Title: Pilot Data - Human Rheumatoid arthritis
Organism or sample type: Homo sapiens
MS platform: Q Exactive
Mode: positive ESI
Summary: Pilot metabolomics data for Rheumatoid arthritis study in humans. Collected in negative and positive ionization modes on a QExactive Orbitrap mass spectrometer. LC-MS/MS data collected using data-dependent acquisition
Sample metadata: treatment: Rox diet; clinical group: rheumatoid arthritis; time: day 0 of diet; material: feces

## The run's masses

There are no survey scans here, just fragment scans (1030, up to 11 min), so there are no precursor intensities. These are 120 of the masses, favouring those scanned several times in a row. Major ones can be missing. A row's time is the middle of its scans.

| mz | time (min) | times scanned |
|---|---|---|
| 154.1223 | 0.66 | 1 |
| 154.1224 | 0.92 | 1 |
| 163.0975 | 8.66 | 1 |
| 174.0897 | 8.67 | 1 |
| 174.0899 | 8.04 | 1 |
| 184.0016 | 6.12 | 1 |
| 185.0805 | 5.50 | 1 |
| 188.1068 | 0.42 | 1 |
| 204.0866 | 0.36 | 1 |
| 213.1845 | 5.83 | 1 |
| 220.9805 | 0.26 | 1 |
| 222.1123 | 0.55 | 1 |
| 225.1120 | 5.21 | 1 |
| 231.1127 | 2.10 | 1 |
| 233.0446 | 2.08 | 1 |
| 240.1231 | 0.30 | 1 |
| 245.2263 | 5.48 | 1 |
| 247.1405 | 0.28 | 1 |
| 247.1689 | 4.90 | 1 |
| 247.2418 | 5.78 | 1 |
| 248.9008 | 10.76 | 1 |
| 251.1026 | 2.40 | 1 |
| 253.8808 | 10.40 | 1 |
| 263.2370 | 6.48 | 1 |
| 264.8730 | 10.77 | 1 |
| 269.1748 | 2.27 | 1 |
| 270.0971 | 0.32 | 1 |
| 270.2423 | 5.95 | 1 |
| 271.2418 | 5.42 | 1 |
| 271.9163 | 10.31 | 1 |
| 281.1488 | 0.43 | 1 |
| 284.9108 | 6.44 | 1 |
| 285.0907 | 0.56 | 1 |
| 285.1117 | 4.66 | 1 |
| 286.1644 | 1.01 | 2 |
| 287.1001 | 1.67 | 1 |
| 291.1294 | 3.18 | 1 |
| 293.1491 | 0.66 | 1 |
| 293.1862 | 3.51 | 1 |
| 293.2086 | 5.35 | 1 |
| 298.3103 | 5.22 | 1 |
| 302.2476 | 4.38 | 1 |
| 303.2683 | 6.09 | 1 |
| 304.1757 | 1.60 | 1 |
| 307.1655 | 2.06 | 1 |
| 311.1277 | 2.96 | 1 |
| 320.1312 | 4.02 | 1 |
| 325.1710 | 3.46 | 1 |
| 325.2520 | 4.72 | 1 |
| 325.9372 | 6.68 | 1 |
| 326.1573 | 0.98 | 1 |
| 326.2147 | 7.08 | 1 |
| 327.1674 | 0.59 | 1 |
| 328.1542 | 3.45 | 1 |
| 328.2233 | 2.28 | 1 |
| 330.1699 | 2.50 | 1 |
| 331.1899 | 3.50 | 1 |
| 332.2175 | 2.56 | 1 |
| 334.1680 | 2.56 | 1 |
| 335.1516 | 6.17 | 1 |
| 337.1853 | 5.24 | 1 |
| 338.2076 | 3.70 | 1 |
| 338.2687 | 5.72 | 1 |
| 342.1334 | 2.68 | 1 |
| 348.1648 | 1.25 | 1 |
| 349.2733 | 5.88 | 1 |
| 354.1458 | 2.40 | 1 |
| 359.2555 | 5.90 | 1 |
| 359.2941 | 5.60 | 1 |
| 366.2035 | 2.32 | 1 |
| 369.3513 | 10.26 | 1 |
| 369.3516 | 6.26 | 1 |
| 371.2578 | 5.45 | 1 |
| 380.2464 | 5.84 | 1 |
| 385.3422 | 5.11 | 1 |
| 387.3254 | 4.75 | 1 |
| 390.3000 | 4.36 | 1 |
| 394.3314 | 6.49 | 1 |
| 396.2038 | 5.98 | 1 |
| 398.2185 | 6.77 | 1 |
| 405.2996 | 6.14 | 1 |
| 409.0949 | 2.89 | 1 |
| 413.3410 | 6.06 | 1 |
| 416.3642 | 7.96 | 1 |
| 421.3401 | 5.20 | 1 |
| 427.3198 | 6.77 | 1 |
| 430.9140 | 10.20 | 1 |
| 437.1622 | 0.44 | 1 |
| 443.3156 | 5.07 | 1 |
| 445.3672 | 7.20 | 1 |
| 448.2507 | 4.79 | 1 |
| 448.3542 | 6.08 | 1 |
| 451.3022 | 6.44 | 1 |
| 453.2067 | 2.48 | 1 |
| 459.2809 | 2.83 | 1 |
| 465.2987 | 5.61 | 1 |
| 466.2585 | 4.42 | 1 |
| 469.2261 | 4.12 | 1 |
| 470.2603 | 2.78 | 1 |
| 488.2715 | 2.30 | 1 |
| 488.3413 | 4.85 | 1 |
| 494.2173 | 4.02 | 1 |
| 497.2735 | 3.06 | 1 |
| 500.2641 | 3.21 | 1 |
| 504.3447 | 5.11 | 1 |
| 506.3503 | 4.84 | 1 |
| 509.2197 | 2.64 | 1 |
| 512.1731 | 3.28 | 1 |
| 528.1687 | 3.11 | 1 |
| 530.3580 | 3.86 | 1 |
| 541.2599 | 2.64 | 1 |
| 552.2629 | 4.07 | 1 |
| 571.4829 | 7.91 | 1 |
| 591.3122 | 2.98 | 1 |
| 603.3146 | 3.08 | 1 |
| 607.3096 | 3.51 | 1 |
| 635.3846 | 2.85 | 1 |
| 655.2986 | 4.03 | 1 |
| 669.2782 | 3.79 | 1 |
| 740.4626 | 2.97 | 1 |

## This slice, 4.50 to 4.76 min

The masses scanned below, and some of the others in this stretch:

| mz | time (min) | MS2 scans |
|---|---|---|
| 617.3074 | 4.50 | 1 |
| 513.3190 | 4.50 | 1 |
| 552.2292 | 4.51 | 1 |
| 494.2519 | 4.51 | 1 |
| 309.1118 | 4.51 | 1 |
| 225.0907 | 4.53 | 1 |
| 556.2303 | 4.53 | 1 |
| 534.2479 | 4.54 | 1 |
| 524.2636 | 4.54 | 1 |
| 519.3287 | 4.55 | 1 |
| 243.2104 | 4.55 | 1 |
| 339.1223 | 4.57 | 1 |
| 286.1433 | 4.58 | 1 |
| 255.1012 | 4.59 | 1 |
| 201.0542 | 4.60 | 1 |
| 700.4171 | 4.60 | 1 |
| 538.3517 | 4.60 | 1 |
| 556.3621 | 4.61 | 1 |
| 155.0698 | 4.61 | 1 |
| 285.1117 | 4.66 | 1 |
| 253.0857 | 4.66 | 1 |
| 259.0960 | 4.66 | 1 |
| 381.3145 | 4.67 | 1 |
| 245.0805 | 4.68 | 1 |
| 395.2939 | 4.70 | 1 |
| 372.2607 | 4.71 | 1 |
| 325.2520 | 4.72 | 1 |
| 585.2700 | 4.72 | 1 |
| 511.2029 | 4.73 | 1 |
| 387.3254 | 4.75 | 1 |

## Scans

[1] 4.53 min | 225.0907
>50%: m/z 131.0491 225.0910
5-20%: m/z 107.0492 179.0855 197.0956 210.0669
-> Composition C15H13O2+; not identified further.
Assigned peaks:
  225.0910 C15H13O2+ (precursor)
  197.0956 C14H13O+
  179.0855 C14H11+
  131.0491 C9H7O+
  107.0492 C7H7O+

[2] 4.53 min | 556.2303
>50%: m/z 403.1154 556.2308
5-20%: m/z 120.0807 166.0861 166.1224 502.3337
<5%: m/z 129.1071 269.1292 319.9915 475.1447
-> Fragments with one fitting formula: 166.1224 C10H16NO+, 120.0807 C8H10N+. Tentative formulas, best first: C31H35NNaO7+ 0.45; C26H39NO10P+ 0.31. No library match.

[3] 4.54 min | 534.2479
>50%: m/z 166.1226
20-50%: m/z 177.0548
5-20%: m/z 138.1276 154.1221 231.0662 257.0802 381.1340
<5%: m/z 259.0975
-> Fragments with one fitting formula: 166.1226 C10H16NO+, 138.1276 C9H16N+. Tentative formulas, best first: C23H40N3O9S+ 0.24. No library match.

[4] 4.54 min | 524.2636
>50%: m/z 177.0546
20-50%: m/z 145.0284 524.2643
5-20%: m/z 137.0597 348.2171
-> Tentative composition C30H38NO7+.
Assigned peaks:
  524.2643 C30H38NO7+ (precursor)
  348.2171 C20H30NO4+
  177.0546 C10H9O3+
  145.0284 C9H5O2+
  137.0597 C8H9O2+

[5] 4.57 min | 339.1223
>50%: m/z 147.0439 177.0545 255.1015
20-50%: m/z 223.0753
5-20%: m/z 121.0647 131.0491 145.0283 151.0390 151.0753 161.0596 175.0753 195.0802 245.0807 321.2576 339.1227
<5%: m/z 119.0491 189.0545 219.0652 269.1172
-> [M+H]+ of Demethoxycurcumin (C20H18O5); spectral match. COc1cc(C=CC(=O)CC(=O)C=Cc2ccc(O)cc2)ccc1O.
Assigned peaks:
  339.1227 C20H19O5+ (precursor)
  269.1172 C17H17O3+
  255.1015 C16H15O3+
  223.0753 C15H11O2+
  219.0652 C12H11O4+ (*C(=O)CC(=O)C=Cc1ccc(O)c(OC)c1)
  195.0802 C14H11O+
  189.0545 C11H9O3+
  177.0545 C10H9O3+ feruloyl acylium
  175.0753 C11H11O2+
  161.0596 C10H9O2+ (*CC(=O)C=Cc1ccc(O)cc1)
  151.0753 C9H11O2+
  151.0390 C8H7O3+
  147.0439 C9H7O2+ coumaroyl acylium
  145.0283 C9H5O2+
  131.0491 C9H7O+
  121.0647 C8H9O+ (*C=Cc1ccc(O)cc1)
  119.0491 C8H7O+ (*C=Cc1ccc(O)cc1)

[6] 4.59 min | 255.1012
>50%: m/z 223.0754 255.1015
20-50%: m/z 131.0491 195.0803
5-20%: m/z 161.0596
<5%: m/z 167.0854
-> Composition C16H15O3+; not identified further.
Assigned peaks:
  255.1015 C16H15O3+ (precursor)
  223.0754 C15H11O2+
  195.0803 C14H11O+
  167.0854 C13H11+
  161.0596 C10H9O2+
  131.0491 C9H7O+

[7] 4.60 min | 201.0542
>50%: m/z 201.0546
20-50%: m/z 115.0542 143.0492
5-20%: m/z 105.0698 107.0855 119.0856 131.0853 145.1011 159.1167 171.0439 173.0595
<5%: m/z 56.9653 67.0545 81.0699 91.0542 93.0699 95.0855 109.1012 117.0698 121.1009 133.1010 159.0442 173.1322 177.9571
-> [M+H-H2O]+ of C12H10O4, probably Piperic Acid, O=C(O)C=CC=Cc1ccc2c(c1)OCO2.

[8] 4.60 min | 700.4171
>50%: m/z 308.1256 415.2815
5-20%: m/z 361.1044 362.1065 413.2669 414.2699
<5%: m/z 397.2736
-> Tentative formulas, best first: C36H63NO10P+ 0.42. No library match.

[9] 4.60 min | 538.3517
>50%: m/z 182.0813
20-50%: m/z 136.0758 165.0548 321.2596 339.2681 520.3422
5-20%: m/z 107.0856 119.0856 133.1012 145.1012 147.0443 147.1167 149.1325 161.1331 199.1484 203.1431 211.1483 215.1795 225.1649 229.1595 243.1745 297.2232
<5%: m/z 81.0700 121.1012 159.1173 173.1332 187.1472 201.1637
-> Composition C33H48NO5+; not identified further.
Assigned peaks:
  520.3422 C33H46NO4+
  339.2681 C24H35O+
  243.1745 C17H23O+
  229.1595 C16H21O+
  215.1795 C16H23+
  211.1483 C16H19+
  203.1431 C14H19O+
  201.1637 C15H21+
  199.1484 C15H19+
  187.1472 C14H19+
  182.0813 C9H12NO3+
  173.1332 C13H17+
  165.0548 C9H9O3+
  161.1331 C12H17+
  159.1173 C12H15+
  149.1325 C11H17+
  147.1167 C11H15+
  147.0443 C9H7O2+
  145.1012 C11H13+
  136.0758 C8H10NO+
  133.1012 C10H13+
  121.1012 C9H13+
  119.0856 C9H11+
  107.0856 C8H11+
  81.0700 C6H9+

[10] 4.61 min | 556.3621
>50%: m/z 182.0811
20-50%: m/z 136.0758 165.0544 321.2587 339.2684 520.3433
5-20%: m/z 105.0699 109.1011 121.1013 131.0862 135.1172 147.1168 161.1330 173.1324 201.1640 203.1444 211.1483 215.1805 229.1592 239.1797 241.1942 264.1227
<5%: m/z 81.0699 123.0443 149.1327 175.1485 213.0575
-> Tyr-DCA, CC(CCC(=O)NC(Cc1ccc(O)cc1)C(=O)O)C1CCC2C3CCC4CC(O)CCC4(C)C3CC(O)C12C or a close isomer (C33H49NO6, [M+H]+).
Assigned peaks:
  520.3433 C33H46NO4+
  339.2684 C24H35O+
  321.2587 C24H33+
  264.1227 C14H18NO4+
  241.1942 C18H25+
  239.1797 C18H23+
  229.1592 C16H21O+
  211.1483 C16H19+
  201.1640 C15H21+
  182.0811 C9H12NO3+
  175.1485 C13H19+
  173.1324 C13H17+
  165.0544 C9H9O3+
  161.1330 C12H17+
  149.1327 C11H17+
  147.1168 C11H15+
  136.0758 C8H10NO+
  135.1172 C10H15+
  131.0862 C10H11+
  123.0443 C7H7O2+
  121.1013 C9H13+
  109.1011 C8H13+
  105.0699 C8H9+
  81.0699 C6H9+
Structure candidates for C33H49NO6 [M+H]+, most likely first:
  Tyr-DCA, CC(CCC(=O)NC(Cc1ccc(O)cc1)C(=O)O)C1CCC2C3CCC4CC(O)CCC4(C)C3CC(O)C12C 0.21
  not listed 0.79

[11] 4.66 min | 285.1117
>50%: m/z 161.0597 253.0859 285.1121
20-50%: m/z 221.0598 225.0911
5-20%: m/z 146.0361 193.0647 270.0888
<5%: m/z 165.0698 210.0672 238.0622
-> Composition C17H17O4+; not identified further.
Assigned peaks:
  285.1121 C17H17O4+ (precursor)
  253.0859 C16H13O3+
  225.0911 C15H13O2+
  221.0598 C15H9O2+
  193.0647 C14H9O+
  165.0698 C13H9+
  161.0597 C10H9O2+

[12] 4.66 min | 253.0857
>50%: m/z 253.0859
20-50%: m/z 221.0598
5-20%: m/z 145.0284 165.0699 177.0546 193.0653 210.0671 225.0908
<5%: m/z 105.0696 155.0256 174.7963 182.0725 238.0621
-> Composition C16H13O3+; not identified further.
Assigned peaks:
  253.0859 C16H13O3+ (precursor)
  238.0621 C15H10O3+•
  225.0908 C15H13O2+
  221.0598 C15H9O2+
  210.0671 C14H10O2+•
  193.0653 C14H9O+
  177.0546 C10H9O3+
  165.0699 C13H9+
  145.0284 C9H5O2+
  105.0696 C8H9+

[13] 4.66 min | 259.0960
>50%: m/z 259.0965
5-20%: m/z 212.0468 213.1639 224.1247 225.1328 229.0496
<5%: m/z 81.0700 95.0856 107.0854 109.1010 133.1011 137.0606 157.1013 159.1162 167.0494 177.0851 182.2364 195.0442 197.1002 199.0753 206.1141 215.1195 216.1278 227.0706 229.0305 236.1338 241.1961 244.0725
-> Tentative composition C15H15O4+.

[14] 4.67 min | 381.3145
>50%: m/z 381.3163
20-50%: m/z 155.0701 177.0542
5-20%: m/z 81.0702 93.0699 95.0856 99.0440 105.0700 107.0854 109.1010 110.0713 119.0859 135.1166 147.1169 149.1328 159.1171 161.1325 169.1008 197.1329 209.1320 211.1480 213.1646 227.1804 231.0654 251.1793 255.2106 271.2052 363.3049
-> Composition C27H41O+; not identified further.
Assigned peaks:
  381.3163 C27H41O+ (precursor)
  363.3049 C27H39+
  271.2052 C19H27O+
  255.2106 C19H27+
  251.1793 C19H23+
  227.1804 C17H23+
  213.1646 C16H21+
  211.1480 C16H19+
  209.1320 C16H17+
  197.1329 C15H17+
  169.1008 C13H13+
  161.1325 C12H17+
  159.1171 C12H15+
  149.1328 C11H17+
  147.1169 C11H15+
  135.1166 C10H15+
  119.0859 C9H11+
  109.1010 C8H13+
  107.0854 C8H11+
  105.0700 C8H9+
  95.0856 C7H11+
  93.0699 C7H9+
  81.0702 C6H9+

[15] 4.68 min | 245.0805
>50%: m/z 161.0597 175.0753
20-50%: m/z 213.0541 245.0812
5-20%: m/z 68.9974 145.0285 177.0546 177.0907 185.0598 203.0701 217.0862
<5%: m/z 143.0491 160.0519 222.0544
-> Composition C14H13O4+; not identified further.
Assigned peaks:
  245.0812 C14H13O4+ (precursor)
  217.0862 C13H13O3+
  213.0541 C13H9O3+
  203.0701 C12H11O3+
  185.0598 C12H9O2+
  177.0546 C10H9O3+
  175.0753 C11H11O2+
  161.0597 C10H9O2+
  145.0285 C9H5O2+
  143.0491 C10H7O+
  68.9974 C3HO2+
Structure candidates, most likely first:
  COc1cc(C=CC2CC(O)=CC(=O)O2)ccc1O as [M+H-H2O]+ 0.09
  COc1ccc(C=Cc2cc(=O)cc(O)o2)cc1 as [M+H]+ (in silico) 0.04
  not listed 0.87

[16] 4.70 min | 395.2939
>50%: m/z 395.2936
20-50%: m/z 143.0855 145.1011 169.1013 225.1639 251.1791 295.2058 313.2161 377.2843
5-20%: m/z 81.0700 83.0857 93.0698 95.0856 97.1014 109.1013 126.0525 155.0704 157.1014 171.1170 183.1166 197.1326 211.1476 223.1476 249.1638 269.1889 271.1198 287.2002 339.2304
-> Composition C27H39O2+; not identified further. Likely class: Steroids and steroid derivatives.
Assigned peaks:
  395.2936 C27H39O2+ (precursor)
  377.2843 C27H37O+
  313.2161 C21H29O2+
  295.2058 C21H27O+
  287.2002 C19H27O2+
  269.1889 C19H25O+
  251.1791 C19H23+
  249.1638 C19H21+
  225.1639 C17H21+
  223.1476 C17H19+
  211.1476 C16H19+
  197.1326 C15H17+
  183.1166 C14H15+
  171.1170 C13H15+
  169.1013 C13H13+
  157.1014 C12H13+
  145.1011 C11H13+
  143.0855 C11H11+
  109.1013 C8H13+
  97.1014 C7H13+
  95.0856 C7H11+
  93.0698 C7H9+
  83.0857 C6H11+
  81.0700 C6H9+

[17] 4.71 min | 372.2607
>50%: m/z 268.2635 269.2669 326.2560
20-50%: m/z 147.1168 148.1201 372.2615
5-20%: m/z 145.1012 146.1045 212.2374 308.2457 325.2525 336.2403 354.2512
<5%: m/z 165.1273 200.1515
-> Tentative composition C24H35O3+. What was isolated is the M+1 isotope of that ion.

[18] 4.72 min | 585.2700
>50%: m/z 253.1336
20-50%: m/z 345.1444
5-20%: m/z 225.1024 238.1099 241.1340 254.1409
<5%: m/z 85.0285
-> C33H37N4O6+; most likely C33H36N4O6 as [M+H]+. No structure assigned.
Assigned peaks:
  345.1444 C18H21N2O5+
  254.1409 C16H18N2O+•
  253.1336 C16H17N2O+
  241.1340 C15H17N2O+
  238.1099 C15H14N2O+•
  225.1024 C14H13N2O+
  85.0285 C4H5O2+
Structure candidates for C33H36N4O6 [M+H]+, most likely first:
  C=CC1=C(C)C(=Cc2[nH]c(Cc3[nH]c(C=C4NC(=O)C(C)=C4CCC(=O)O)c(CCC(=O)O)c3C)c(C)c2C=C)NC1=O 0.07
  C=CC1=C(C)C(=O)NC1=Cc1[nH]c(Cc2[nH]c(C=C3NC(=O)C(C)=C3CCC(=O)O)c(CCC(=O)O)c2C)c(C)c1C=C 0.06
  C=CC1=C(C)C(=O)NC1=Cc1[nH]c(Cc2[nH]c(C=C3NC(=O)C(C)=C3CCC(=O)O)c(CCC(=O)O)c2C)c(C=C)c1C 0.05
  not listed 0.82

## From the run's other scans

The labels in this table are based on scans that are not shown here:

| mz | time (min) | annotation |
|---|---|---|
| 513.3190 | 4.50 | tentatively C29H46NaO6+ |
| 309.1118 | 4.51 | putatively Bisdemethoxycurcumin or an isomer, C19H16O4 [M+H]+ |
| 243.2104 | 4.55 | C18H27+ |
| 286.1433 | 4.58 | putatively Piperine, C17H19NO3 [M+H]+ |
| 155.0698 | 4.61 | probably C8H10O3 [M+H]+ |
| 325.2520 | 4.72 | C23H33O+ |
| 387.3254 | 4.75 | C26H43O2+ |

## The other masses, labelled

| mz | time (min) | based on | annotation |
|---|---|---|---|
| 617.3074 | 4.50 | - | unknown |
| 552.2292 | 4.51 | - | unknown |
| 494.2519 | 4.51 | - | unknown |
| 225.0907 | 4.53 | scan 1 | C15H13O2+ |
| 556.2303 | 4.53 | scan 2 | unknown |
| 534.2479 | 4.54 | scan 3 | unknown |
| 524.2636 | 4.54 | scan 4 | tentatively C30H38NO7+ |
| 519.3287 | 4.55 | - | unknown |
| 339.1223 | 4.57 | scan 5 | putatively Demethoxycurcumin, C20H18O5 [M+H]+ |
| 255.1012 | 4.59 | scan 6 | C16H15O3+ |
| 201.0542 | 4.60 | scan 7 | likely Piperic Acid, C12H10O4 [M+H-H2O]+ |
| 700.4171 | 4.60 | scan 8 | unknown |
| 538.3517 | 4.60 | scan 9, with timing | probably [M+H-H2O]+ of the molecule that gives 556.3621 (Tyr-DCA or an isomer) |
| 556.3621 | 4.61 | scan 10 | Tyr-DCA or an isomer, C33H49NO6 [M+H]+ |
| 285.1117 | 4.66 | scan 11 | C17H17O4+ |
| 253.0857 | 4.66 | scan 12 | C16H13O3+ |
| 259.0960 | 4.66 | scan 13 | tentatively C15H15O4+ |
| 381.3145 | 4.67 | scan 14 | C27H41O+ |
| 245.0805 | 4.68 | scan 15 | C14H13O4+ |
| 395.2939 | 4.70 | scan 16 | C27H39O2+ |
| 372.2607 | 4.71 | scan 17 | perhaps an isotope peak of C24H35O3+ |
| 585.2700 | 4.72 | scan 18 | probably C33H36N4O6 [M+H]+ |
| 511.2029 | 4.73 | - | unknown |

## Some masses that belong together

- At 4.61 min, 2 masses probably come from one molecule, Tyr-DCA or an isomer (C33H49NO6): 556.3621 [M+H]+ and 538.3517 [M+H-H2O]+.